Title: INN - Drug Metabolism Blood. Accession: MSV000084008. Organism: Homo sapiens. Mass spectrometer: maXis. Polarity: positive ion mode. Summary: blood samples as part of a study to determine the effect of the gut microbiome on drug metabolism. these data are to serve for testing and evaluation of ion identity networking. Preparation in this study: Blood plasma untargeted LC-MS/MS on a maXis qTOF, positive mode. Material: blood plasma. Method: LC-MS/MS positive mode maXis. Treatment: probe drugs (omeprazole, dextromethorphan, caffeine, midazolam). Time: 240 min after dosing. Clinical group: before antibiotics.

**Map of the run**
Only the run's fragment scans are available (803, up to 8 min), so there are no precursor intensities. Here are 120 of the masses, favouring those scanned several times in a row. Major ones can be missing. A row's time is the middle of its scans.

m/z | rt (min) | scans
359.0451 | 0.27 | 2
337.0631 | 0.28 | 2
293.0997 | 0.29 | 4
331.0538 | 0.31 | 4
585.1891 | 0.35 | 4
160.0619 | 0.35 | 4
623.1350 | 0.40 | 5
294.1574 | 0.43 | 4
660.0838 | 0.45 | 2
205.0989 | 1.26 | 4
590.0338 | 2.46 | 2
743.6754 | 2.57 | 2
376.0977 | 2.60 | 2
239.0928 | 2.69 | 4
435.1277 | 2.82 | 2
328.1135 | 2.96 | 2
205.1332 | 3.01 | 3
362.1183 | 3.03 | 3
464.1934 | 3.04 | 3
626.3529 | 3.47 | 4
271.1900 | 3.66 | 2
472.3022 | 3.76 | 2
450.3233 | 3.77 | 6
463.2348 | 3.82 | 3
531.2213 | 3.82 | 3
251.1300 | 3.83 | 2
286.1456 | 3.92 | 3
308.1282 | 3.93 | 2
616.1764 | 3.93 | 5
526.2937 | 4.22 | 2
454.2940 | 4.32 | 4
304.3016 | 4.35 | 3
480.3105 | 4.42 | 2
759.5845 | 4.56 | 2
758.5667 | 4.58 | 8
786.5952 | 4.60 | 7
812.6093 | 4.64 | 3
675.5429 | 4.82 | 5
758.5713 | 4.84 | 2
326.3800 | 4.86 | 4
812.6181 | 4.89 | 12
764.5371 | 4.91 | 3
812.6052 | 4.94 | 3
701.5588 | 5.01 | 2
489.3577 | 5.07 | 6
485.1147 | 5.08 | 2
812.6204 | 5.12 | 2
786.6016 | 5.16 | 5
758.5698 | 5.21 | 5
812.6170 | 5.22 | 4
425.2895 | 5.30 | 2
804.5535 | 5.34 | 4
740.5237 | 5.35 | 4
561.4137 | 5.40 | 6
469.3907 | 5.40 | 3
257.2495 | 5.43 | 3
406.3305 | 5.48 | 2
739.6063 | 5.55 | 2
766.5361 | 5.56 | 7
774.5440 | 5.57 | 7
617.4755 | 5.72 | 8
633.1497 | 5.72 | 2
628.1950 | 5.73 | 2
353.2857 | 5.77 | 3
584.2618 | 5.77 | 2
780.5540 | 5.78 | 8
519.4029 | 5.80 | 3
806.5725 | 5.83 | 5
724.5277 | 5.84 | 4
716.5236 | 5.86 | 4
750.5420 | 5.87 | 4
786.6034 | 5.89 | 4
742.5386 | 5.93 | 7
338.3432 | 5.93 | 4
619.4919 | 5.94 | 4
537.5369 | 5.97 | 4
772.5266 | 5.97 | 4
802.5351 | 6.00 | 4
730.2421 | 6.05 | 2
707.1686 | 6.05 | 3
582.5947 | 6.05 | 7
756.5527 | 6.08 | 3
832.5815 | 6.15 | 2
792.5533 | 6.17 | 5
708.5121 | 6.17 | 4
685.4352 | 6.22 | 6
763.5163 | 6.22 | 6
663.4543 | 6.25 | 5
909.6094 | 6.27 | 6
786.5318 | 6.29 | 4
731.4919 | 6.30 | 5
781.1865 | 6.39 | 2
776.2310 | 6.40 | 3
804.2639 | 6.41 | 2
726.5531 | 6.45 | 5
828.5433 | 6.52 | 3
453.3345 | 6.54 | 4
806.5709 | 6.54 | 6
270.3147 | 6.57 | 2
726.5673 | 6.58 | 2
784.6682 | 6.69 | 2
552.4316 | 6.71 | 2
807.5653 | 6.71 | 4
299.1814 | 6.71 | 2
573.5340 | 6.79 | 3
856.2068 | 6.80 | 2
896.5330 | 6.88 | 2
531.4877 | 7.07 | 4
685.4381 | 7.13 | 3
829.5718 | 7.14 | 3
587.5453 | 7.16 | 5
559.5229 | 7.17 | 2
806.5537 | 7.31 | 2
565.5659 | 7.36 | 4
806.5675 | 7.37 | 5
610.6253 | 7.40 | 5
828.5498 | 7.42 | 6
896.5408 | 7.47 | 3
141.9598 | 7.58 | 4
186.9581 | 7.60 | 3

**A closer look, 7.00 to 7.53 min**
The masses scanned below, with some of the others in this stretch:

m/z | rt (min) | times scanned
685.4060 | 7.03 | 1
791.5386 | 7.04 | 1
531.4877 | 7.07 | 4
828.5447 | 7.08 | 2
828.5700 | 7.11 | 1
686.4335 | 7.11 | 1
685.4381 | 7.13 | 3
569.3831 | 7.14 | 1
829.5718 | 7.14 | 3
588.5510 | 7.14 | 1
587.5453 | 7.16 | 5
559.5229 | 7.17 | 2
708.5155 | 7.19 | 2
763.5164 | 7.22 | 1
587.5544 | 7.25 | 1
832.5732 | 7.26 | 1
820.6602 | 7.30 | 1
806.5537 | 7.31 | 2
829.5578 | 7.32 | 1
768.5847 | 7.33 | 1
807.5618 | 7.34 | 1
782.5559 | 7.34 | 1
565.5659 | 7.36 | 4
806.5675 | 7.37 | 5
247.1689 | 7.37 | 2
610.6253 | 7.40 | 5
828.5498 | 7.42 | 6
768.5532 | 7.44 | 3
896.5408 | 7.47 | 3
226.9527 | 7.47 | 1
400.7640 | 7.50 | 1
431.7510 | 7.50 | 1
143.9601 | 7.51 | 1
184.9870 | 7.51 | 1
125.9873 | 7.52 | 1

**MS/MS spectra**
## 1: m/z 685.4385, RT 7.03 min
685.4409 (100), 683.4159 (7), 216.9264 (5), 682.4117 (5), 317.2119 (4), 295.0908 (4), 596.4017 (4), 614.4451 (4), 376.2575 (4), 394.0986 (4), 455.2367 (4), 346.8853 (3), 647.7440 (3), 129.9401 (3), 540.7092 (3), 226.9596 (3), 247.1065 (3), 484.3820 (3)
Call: Likely siloxane background ion. A better scan would help confirm this.

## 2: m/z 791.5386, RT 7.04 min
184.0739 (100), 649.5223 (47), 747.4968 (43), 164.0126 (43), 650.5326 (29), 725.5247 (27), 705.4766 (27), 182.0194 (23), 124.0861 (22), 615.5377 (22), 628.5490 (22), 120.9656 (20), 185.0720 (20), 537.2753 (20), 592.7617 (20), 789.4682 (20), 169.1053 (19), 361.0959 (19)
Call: Best ion formula, uncertain: C45H77NO8P+.

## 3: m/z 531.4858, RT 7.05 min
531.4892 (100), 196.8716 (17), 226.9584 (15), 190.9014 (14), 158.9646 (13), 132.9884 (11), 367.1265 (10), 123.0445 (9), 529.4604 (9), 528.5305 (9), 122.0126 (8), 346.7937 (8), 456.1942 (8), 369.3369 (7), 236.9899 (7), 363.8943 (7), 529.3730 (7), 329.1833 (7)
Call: The ion is C32H64N2NaO2+. Another ion of the same compound would help confirm this.

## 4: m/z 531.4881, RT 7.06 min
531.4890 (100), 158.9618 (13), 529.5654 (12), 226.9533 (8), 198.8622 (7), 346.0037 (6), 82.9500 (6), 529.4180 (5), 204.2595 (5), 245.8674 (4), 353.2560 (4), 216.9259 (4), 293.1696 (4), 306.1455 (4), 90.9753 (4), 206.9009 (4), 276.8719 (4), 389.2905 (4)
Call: The ion is C32H64N2NaO2+. Another ion of the same compound would help confirm this.

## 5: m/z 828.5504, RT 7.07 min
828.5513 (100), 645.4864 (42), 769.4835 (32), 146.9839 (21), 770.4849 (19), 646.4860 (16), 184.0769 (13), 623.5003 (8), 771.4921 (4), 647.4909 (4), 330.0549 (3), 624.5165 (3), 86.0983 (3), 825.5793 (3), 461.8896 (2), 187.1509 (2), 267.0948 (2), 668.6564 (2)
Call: The ion is C46H80NNaO8P+.
Fragment ions: m/z 86.0983 C5H12N+ | m/z 146.9839 C4H4O4P+ | m/z 184.0769 C12H10NO+ | m/z 769.4835 C43H71NaO8P+ loss of C3H9N | m/z 771.4921 C43H73NaO8P+ loss of C3H7N | m/z 828.5513 C46H80NNaO8P+ precursor

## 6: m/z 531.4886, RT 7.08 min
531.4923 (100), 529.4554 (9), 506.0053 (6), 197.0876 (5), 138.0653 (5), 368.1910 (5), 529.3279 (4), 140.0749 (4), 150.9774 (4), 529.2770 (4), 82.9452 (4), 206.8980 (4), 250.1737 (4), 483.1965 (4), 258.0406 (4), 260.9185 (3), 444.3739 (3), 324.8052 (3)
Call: The ion is C32H64N2NaO2+. Another ion of the same compound would help confirm this.

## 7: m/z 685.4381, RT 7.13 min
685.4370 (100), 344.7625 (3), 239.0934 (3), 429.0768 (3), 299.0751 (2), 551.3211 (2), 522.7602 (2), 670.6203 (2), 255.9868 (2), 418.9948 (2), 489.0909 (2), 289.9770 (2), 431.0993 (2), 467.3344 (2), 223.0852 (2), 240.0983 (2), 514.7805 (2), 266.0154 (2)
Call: Likely siloxane background ion. A better scan would help confirm this.

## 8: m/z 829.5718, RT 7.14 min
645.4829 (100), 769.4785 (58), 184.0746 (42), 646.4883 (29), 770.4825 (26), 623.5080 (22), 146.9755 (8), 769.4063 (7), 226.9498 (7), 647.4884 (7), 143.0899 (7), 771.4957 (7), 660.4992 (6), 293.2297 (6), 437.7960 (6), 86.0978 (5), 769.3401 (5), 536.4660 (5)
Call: Likely the lipid PC 36:5;O2 (C44H78NO10P, [M+NH4]+).
Fragment ions: m/z 86.0978 C5H12N+ | m/z 536.4660 C33H62NO4+ | m/z 771.4957 C40H72N2O10P+ loss of C4H10

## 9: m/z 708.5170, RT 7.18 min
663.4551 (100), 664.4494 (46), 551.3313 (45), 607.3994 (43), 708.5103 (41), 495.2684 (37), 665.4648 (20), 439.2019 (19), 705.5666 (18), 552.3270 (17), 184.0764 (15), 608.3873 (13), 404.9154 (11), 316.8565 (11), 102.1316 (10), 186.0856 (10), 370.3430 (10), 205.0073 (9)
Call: Ranked ion formulas (unconfirmed): C37H75NO9P+, score 0.22. Precursor loses C2H7N to 663.4551.

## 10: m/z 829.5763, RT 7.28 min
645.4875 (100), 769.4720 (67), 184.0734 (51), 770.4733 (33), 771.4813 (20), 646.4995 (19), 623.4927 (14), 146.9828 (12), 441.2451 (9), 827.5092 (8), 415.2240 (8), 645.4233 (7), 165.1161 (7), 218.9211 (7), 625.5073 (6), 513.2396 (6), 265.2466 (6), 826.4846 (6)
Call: A weak lead: PC 36:5;O2, C44H78NO10P, [M+NH4]+. A better scan would help confirm this.
Fragment ions: m/z 146.9828 C4H4O4P+ | m/z 184.0734 C5H15NO4P+ | m/z 645.4233 C33H62N2O8P+

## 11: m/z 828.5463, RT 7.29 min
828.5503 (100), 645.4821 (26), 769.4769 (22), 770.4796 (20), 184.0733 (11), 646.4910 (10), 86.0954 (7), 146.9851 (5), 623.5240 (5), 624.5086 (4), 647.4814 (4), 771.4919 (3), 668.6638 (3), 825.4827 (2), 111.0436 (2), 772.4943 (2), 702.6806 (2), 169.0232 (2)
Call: The ion is C46H80NNaO8P+.
Fragment ions: m/z 86.0954 C5H12N+ | m/z 111.0436 C6H7O2+ | m/z 146.9851 C4H4O4P+ | m/z 769.4769 C43H71NaO8P+ loss of C3H9N | m/z 770.4796 C42H70NNaO8P+ loss of C4H10 | m/z 771.4919 C43H73NaO8P+ loss of C3H7N | m/z 772.4943 C42H72NNaO8P+ loss of C4H8 | m/z 828.5503 C46H80NNaO8P+ precursor

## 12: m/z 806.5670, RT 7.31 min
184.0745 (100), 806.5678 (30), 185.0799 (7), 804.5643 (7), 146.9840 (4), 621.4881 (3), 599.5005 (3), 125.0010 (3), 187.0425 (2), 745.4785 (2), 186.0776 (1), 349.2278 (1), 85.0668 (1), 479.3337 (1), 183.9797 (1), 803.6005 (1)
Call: C46H81NO8P+; most likely C46H80NO8P as [M+H]+. No structure assigned.
Fragment ions: m/z 146.9840 C4H4O4P+

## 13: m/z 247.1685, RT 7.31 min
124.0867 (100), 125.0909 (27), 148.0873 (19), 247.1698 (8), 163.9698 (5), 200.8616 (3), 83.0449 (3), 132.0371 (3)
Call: Best ion formula, uncertain: C12H19N6+.
Fragment ions: m/z 124.0867 C6H10N3+ | m/z 148.0873 C8H10N3+ loss of C4H9N3

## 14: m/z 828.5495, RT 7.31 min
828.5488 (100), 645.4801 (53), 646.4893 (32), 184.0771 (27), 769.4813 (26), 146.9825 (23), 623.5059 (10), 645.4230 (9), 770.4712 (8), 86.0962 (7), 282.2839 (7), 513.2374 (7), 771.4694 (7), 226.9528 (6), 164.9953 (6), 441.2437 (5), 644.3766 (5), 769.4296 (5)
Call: Elutes with scan 12, and together they fit one molecule, C46H80NO8P, as [M+H]+ there and [M+Na]+ here. That would make the ion C46H80NNaO8P+.
Fragment ions: m/z 86.0962 C5H12N+ | m/z 184.0771 C12H10NO+ | m/z 513.2374 C27H39NaO6P+ | m/z 769.4813 C43H71NaO8P+ loss of C3H9N | m/z 770.4712 C42H70NNaO8P+ loss of C4H10 | m/z 828.5488 C46H80NNaO8P+ precursor

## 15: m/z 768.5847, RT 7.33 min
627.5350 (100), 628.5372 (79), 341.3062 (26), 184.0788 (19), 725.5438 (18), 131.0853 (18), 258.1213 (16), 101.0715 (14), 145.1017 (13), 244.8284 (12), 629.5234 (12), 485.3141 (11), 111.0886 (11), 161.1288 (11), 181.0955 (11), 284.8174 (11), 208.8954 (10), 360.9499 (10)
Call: Best ion formula, uncertain: C44H83NO7P+. A better scan would help confirm this.
Fragment ions: m/z 131.0853 C10H11+ | m/z 145.1017 C11H13+ | m/z 341.3062 C21H41O3+ | m/z 627.5350 C41H71O4+ | m/z 629.5234 C37H74O5P+ | m/z 725.5438 C42H78O7P+ loss of C2H5N

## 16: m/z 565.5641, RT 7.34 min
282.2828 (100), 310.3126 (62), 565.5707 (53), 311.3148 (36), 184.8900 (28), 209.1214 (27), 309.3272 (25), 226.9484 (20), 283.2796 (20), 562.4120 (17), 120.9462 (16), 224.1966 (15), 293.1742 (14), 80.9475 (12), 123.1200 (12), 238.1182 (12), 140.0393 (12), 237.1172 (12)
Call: The ion is C36H73N2O2+. A better scan would help confirm this. Some main peaks are unassigned, so the spectrum may be mixed.

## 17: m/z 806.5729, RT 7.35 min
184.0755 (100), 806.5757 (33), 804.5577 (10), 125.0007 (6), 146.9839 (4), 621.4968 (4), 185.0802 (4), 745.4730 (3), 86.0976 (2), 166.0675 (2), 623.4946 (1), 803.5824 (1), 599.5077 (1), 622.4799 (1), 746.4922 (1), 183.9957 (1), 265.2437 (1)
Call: C46H81NO8P+; most likely C46H80NO8P as [M+H]+. No structure assigned.
Fragment ions: m/z 125.0007 C2H6O4P+ | m/z 146.9839 C4H4O4P+ | m/z 806.5757 C46H81NO8P+ precursor

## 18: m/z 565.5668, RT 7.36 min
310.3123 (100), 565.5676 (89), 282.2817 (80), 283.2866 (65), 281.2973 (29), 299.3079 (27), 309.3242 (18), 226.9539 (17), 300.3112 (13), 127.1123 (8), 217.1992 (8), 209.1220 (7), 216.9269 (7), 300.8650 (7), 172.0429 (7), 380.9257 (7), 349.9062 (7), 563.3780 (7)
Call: The ion is C36H73N2O2+.
Fragment ions: m/z 127.1123 C8H15O+ | m/z 281.2973 C18H37N2+ | m/z 282.2817 C18H36NO+ | m/z 299.3079 C18H39N2O+ | m/z 309.3242 C20H41N2+ | m/z 310.3123 C20H40NO+ | m/z 565.5676 C36H73N2O2+ precursor

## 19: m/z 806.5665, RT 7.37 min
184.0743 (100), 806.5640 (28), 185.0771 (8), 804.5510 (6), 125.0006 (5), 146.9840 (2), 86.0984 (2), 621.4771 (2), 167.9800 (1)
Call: C46H81NO8P+; most likely C46H80NO8P as [M+H]+. No structure assigned.
Fragment ions: m/z 125.0006 C2H6O4P+ | m/z 806.5640 C46H81NO8P+ precursor

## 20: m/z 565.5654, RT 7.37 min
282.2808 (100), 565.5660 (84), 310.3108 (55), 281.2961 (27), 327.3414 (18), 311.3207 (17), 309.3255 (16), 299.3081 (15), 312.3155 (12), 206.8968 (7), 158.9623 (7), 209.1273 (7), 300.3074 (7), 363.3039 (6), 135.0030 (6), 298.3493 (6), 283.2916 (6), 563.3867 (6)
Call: C36H73N2O2+; most likely C36H72N2O2 as [M+H]+. No structure assigned.
Fragment ions: m/z 281.2961 C18H37N2+ | m/z 282.2808 C18H36NO+ | m/z 298.3493 C20H44N+ | m/z 299.3081 C18H39N2O+ | m/z 309.3255 C20H41N2+ | m/z 310.3108 C20H40NO+ | m/z 565.5660 C36H73N2O2+ precursor
Ranked candidates for C36H72N2O2 [M+H]+: N-[2-(hexadecanoylamino)ethyl]octadecanamide, CCCCCCCCCCCCCCCCCC(=O)NCCNC(=O)CCCCCCCCCCCCCCC, p=58% | not listed, p=42%

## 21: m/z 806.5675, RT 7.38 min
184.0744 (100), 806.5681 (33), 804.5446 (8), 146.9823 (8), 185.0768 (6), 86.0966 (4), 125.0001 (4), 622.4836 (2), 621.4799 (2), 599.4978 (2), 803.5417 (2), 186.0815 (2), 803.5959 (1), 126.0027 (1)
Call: C46H81NO8P+; most likely C46H80NO8P as [M+H]+. No structure assigned.
Fragment ions: m/z 86.0966 C5H12N+ | m/z 806.5681 C46H81NO8P+ precursor

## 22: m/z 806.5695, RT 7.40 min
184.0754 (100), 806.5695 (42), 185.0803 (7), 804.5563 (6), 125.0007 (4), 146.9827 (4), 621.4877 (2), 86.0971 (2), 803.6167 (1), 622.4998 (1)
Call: C46H81NO8P+; most likely C46H80NO8P as [M+H]+. No structure assigned.
Fragment ions: m/z 125.0007 C2H6O4P+ | m/z 806.5695 C46H81NO8P+ precursor

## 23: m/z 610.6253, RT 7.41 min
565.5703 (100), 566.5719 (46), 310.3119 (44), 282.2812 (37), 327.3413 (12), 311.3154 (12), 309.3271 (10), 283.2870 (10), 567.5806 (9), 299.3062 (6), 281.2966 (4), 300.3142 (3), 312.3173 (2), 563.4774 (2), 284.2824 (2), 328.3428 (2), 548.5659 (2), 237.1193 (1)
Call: Ranked ion formulas (unconfirmed): C38H80N3O2+, score 0.23. Precursor loses C2H7N to 565.5703.

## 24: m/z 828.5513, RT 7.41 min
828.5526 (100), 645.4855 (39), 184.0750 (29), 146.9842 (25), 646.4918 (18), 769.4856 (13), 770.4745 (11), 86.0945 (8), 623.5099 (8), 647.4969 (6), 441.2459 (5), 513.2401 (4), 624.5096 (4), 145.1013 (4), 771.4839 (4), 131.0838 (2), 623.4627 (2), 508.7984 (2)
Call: Comes out with scan 12, and together they fit one molecule, C46H80NO8P, as [M+H]+ there and [M+Na]+ here. So this ion is probably C46H80NNaO8P+.
Fragment ions: m/z 145.1013 C11H13+ | m/z 146.9842 C4H4O4P+ | m/z 769.4856 C43H71NaO8P+ loss of C3H9N | m/z 770.4745 C42H70NNaO8P+ loss of C4H10

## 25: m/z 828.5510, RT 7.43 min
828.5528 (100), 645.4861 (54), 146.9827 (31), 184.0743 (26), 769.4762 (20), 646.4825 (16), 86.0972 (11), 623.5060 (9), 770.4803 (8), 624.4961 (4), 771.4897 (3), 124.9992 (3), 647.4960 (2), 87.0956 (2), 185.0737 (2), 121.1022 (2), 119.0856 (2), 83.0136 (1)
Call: Appears at about the same time as scan 12, and the two masses fit one molecule, C46H80NO8P, as [M+H]+ there and [M+Na]+ here. The ion is then C46H80NNaO8P+.
Fragment ions: m/z 86.0972 C5H12N+ | m/z 769.4762 C43H71NaO8P+ loss of C3H9N | m/z 771.4897 C43H73NaO8P+ loss of C3H7N | m/z 828.5528 C46H80NNaO8P+ precursor

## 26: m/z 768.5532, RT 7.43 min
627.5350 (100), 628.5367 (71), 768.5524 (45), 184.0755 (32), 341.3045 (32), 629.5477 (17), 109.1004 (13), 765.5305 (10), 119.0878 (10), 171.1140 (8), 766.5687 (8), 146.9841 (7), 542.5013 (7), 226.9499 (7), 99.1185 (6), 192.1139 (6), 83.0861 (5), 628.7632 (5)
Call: The ion is C43H79NO8P+. Likely class: Glycerophospholipids.
Fragment ions: m/z 83.0861 C6H11+ | m/z 99.1185 C7H15+ | m/z 109.1004 C8H13+ | m/z 146.9841 C4H4O4P+ | m/z 341.3045 C21H41O3+ | m/z 627.5350 C41H71O4+ | m/z 768.5524 C43H79NO8P+ precursor

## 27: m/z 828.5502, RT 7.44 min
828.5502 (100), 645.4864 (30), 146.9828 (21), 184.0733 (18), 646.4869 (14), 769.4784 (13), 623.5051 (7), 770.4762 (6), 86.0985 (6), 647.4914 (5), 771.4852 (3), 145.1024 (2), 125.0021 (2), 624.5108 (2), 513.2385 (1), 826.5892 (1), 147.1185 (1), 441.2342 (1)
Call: Elutes with scan 12, and the two masses fit one molecule, C46H80NO8P, as [M+H]+ there and [M+Na]+ here. That would make the ion C46H80NNaO8P+.
Fragment ions: m/z 145.1024 C11H13+ | m/z 147.1185 C11H15+ | m/z 513.2385 C27H39NaO6P+ | m/z 769.4784 C43H71NaO8P+ loss of C3H9N | m/z 770.4762 C42H70NNaO8P+ loss of C4H10 | m/z 828.5502 C46H80NNaO8P+ precursor

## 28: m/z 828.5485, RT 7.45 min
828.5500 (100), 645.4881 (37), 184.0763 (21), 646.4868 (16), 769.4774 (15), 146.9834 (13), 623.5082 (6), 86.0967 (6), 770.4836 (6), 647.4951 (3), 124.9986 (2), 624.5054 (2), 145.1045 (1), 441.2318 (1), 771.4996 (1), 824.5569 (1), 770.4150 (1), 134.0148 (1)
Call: Appears at about the same time as scan 12, and together they fit one molecule, C46H80NO8P, as [M+H]+ there and [M+Na]+ here. The ion is then C46H80NNaO8P+.
Fragment ions: m/z 86.0967 C5H12N+ | m/z 184.0763 C12H10NO+ | m/z 769.4774 C43H71NaO8P+ loss of C3H9N | m/z 828.5500 C46H80NNaO8P+ precursor

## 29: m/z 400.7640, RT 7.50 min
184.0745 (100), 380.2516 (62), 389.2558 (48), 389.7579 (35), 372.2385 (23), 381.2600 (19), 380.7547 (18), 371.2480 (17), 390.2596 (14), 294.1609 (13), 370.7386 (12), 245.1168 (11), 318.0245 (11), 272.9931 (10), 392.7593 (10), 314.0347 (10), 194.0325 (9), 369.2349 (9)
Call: Precursor loses HF to 380.7547.

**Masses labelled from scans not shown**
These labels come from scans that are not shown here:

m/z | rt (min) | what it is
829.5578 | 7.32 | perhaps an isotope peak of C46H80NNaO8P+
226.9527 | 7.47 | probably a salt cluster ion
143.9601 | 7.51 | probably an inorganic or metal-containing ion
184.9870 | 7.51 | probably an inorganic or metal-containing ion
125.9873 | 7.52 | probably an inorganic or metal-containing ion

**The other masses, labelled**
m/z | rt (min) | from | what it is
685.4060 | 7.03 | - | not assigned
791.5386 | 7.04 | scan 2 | perhaps an isotope peak of C45H77NO8P+
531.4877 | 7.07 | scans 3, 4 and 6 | probably C32H64N2NaO2+
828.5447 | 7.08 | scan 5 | C46H80NNaO8P+
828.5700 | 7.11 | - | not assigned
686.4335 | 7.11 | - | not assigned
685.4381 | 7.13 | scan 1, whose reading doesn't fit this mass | not assigned
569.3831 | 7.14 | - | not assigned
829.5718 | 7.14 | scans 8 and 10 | likely PC 36:5;O2, C44H78NO10P [M+NH4]+
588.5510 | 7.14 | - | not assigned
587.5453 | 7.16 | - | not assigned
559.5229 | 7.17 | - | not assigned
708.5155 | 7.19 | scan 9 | not assigned
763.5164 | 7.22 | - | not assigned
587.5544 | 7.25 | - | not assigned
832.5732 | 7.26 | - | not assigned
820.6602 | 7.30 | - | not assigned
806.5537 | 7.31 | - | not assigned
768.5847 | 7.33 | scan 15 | tentatively C44H83NO7P+
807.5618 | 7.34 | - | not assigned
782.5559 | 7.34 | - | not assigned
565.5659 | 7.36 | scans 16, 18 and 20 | probably C36H72N2O2 [M+H]+
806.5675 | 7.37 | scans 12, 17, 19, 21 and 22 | probably C46H80NO8P [M+H]+
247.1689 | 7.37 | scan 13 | tentatively C12H19N6+
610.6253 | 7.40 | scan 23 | not assigned
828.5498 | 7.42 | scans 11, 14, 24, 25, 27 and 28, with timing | probably [M+Na]+ of the molecule that gives 806.5675 (C46H80NO8P)
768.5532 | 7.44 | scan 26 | C43H79NO8P+
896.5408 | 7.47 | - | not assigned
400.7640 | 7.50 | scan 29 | not assigned
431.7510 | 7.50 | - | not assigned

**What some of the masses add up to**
- At 7.37 min, 2 masses probably come from one molecule, C46H80NO8P: 806.5675 [M+H]+ and 828.5498 [M+Na]+.